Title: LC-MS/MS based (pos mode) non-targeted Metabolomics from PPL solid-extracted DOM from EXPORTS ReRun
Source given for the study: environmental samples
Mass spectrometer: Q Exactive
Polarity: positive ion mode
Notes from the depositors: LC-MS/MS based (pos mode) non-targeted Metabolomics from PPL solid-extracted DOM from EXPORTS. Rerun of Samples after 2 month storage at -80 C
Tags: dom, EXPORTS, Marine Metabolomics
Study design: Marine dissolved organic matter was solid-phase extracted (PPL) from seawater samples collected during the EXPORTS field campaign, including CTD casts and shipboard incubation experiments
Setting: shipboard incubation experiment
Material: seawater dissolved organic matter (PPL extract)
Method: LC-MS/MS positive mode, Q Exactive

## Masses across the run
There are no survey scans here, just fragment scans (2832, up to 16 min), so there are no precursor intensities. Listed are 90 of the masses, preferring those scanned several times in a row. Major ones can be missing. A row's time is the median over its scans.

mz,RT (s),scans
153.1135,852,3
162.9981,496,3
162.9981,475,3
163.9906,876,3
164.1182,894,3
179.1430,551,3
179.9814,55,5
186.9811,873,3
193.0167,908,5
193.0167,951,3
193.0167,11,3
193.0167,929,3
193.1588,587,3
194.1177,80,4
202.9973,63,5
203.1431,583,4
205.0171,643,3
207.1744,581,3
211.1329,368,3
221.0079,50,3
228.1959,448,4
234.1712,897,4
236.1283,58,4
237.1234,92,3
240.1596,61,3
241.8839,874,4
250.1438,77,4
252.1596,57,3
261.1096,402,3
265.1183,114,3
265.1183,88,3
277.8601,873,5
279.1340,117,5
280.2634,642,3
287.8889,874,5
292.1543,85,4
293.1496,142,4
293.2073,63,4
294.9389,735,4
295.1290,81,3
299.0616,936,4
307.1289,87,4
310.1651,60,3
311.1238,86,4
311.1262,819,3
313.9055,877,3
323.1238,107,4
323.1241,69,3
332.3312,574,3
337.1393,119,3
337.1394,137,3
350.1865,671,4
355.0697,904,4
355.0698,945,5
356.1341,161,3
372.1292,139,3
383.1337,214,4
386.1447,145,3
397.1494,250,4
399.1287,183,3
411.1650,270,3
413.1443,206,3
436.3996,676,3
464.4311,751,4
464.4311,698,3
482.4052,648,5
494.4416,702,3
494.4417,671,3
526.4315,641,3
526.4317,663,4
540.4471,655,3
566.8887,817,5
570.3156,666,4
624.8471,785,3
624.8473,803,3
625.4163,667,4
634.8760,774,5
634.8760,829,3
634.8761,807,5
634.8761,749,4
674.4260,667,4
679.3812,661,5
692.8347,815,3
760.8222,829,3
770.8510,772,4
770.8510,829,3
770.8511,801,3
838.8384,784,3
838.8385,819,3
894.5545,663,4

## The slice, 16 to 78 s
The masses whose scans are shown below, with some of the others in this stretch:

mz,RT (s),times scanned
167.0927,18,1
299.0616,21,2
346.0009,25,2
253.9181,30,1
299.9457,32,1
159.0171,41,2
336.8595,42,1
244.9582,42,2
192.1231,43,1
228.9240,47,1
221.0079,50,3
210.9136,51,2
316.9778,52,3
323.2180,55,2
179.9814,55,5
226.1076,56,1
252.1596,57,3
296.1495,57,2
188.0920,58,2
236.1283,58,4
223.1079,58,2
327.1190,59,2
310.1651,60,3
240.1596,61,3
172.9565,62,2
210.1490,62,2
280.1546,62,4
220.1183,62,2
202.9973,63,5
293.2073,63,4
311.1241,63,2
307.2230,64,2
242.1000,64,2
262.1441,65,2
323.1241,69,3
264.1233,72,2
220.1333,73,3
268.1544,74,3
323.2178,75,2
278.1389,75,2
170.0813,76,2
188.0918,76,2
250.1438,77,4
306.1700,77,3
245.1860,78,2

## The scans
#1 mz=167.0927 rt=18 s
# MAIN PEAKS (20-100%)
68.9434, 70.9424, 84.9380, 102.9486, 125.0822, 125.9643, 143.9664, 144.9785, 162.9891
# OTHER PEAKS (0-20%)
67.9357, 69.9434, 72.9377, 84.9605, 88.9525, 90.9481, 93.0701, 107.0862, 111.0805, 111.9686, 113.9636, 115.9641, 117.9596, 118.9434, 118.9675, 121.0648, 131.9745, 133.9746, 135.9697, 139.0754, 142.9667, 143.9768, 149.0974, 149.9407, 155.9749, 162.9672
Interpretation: Ion formula probably C7H11N4O+. This spectrum alone may not be enough to confirm it. Some main peaks are unassigned, so the spectrum may be mixed.

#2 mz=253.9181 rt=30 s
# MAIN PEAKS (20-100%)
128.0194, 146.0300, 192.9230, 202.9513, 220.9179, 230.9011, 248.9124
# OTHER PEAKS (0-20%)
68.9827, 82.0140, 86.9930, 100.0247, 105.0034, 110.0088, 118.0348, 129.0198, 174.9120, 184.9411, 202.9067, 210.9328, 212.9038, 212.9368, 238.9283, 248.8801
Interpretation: Likely inorganic or metal-containing ion.

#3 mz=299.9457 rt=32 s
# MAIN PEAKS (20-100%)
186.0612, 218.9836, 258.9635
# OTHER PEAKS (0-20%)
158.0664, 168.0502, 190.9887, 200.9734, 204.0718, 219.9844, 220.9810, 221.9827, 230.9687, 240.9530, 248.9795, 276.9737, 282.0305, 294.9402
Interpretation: Likely inorganic or metal-containing ion.

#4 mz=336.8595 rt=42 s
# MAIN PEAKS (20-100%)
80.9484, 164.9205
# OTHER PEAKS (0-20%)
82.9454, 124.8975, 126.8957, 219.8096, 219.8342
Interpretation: Likely inorganic or metal-containing ion.

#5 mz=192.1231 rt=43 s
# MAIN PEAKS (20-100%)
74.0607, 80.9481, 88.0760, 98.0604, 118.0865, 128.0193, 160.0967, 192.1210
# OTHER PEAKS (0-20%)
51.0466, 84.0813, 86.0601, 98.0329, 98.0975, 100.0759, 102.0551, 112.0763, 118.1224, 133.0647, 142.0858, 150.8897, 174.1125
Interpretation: C8H18NO4+; most likely C8H17NO4 as [M+H]+. No structure assigned.
Fragment ions: 74.0607: C3H8NO+; 84.0813: C5H10N+; 86.0601: C4H8NO+; 88.0760: C4H10NO+; 98.0604: C5H8NO+; 98.0975: C6H12N+; 100.0759: C5H10NO+; 102.0551: C4H8NO2+; 112.0763: C6H10NO+; 118.0865: C5H12NO2+; 118.1224: C6H16NO+; 142.0858: C7H12NO2+; 160.0967: C7H14NO3+; 174.1125: C8H16NO3+

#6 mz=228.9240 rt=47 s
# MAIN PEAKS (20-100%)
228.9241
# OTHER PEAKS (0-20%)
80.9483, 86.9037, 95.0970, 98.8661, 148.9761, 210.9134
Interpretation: Likely inorganic or metal-containing ion.

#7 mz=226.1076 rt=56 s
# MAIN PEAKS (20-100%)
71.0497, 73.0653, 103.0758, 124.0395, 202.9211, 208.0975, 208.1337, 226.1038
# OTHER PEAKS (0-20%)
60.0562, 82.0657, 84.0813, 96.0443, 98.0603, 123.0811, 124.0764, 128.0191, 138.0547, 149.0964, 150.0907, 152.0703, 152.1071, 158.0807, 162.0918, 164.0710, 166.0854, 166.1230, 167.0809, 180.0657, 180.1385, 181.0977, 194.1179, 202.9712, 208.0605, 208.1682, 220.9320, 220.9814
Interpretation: C11H16NO4+; most likely C11H15NO4 as [M+H]+. No structure assigned.
Fragment ions: 71.0497: C4H7O+; 73.0653: C4H9O+; 82.0657: C5H8N+; 84.0813: C5H10N+; 96.0443: C5H6NO+; 98.0603: C5H8NO+; 103.0758: C5H11O2+; 123.0811: C8H11O+; 124.0395: C6H6NO2+; 124.0764: C7H10NO+; 138.0547: C7H8NO2+; 149.0964: C10H13O+; 150.0907: C9H12NO+; 152.0703: C8H10NO2+; 152.1071: C9H14NO+; 158.0807: C7H12NO3+; 162.0918: C10H12NO+; 164.0710: C9H10NO2+; 180.0657: C9H10NO3+; 208.0975: C11H14NO3+

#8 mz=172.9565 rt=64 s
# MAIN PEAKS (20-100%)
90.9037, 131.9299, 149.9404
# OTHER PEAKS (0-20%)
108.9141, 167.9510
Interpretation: Likely inorganic or metal-containing ion.

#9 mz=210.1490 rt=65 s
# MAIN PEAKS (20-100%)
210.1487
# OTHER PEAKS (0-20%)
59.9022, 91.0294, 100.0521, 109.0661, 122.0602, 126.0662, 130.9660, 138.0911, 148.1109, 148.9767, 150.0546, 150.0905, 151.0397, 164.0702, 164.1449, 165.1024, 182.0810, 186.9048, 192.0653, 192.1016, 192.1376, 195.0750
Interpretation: Ion formula probably C12H20NO2+. This scan alone may not settle the call.

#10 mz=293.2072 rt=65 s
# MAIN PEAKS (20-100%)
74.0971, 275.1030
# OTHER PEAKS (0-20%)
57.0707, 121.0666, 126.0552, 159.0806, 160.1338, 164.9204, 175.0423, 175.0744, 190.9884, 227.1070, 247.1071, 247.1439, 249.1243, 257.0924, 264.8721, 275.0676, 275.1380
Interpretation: Small ions: 160.1338 C8H18NO2+.

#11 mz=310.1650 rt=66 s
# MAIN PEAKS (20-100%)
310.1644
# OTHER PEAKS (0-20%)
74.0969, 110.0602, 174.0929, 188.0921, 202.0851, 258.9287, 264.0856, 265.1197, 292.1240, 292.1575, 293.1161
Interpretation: Ion formula probably C16H24NO5+. This scan alone may not settle the call.

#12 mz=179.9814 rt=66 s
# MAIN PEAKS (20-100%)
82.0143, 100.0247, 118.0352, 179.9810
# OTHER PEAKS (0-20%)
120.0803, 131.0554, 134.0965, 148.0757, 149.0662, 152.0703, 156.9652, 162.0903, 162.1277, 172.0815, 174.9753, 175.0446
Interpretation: Precursor loses SO3 to 100.0247.

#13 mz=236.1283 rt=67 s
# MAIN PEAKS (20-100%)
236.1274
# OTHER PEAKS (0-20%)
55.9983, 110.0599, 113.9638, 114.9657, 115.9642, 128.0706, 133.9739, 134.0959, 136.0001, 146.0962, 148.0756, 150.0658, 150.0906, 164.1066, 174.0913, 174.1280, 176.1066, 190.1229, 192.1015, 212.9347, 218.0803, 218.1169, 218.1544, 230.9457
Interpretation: Ion formula C13H18NO3+; adduct and structure open.

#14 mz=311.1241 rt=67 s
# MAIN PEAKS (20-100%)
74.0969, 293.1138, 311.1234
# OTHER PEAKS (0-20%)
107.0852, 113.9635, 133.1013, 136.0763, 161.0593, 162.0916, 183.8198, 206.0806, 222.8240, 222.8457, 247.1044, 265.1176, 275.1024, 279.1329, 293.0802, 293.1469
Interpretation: Ion formula C14H19N2O6+; adduct and structure open. This scan alone may not settle the call.
Fragment ions: 74.0969: C4H12N+; 107.0852: C8H11+; 133.1013: C10H13+; 136.0763: C8H10NO+; 161.0593: C10H9O2+; 162.0916: C10H12NO+; 206.0806: C11H12NO3+; 275.1024: C14H15N2O4+; 293.1138: C14H17N2O5+; 311.1234: precursor

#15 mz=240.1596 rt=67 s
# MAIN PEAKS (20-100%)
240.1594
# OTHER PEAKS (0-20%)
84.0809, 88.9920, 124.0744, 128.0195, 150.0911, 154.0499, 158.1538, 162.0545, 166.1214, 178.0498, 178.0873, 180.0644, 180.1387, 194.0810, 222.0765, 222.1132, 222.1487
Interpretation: Ion formula probably C13H22NO3+.

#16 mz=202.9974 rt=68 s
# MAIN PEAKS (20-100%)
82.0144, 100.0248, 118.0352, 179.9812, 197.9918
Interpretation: Likely magnesium adduct ion: MgC4H7N2O4S+.

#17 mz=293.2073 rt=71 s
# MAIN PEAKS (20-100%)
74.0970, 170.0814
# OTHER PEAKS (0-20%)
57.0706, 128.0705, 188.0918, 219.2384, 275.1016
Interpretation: Ion formula probably C13H29N2O5+. Another ion of the same compound would help confirm this.
Fragment ions: 57.0706: C4H9+; 74.0970: C4H12N+; 128.0705: C6H10NO2+

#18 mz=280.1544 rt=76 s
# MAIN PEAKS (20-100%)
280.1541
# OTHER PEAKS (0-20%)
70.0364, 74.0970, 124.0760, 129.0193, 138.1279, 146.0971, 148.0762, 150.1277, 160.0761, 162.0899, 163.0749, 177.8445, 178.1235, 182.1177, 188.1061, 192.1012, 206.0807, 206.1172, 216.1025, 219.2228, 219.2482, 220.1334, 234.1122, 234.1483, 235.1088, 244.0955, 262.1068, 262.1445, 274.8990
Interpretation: Ion formula C15H22NO4+; adduct and structure open.
Fragment ions: 74.0970: C4H12N+; 124.0760: C7H10NO+; 129.0193: C5H5O4+; 138.1279: C9H16N+; 146.0971: C10H12N+; 148.0762: C9H10NO+; 150.1277: C10H16N+; 160.0761: C10H10NO+; 163.0749: C10H11O2+; 178.1235: C11H16NO+; 182.1177: C10H16NO2+; 206.0807: C11H12NO3+; 206.1172: C12H16NO2+; 216.1025: C13H14NO2+; 220.1334: C13H18NO2+; 234.1122: C13H16NO3+; 262.1445: C15H20NO3+; 280.1541: precursor

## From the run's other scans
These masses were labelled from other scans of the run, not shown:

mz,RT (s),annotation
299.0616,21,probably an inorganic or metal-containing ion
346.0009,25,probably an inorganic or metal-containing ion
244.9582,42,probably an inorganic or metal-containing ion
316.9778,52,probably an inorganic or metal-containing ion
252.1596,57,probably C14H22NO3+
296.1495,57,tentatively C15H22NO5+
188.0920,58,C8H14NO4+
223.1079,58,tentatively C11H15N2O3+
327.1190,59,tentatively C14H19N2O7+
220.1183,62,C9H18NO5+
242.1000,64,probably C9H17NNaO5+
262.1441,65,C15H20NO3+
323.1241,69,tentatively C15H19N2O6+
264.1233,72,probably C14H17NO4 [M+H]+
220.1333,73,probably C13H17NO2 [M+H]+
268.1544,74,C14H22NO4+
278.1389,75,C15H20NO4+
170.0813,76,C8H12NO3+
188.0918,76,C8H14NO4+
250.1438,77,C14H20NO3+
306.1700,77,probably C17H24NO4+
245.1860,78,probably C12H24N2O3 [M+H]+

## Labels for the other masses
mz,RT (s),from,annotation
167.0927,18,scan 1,tentatively C7H11N4O+ (the spectrum may be mixed)
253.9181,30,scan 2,probably an inorganic or metal-containing ion
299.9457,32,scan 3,probably an inorganic or metal-containing ion
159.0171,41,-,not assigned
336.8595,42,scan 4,probably an inorganic or metal-containing ion
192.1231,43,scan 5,probably C8H17NO4 [M+H]+
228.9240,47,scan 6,probably an inorganic or metal-containing ion
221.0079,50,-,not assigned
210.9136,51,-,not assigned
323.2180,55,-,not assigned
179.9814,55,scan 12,not assigned
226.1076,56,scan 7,probably C11H15NO4 [M+H]+
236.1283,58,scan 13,probably C13H18NO3+
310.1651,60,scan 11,tentatively C16H24NO5+
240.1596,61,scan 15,tentatively C13H22NO3+
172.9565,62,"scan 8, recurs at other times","probably an inorganic or metal-containing ion (perhaps background, or a peak's tail)"
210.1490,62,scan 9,tentatively C12H20NO2+
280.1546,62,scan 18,C15H22NO4+
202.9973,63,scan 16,probably a magnesium adduct ion
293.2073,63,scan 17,tentatively C13H29N2O5+
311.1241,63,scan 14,probably C14H19N2O6+
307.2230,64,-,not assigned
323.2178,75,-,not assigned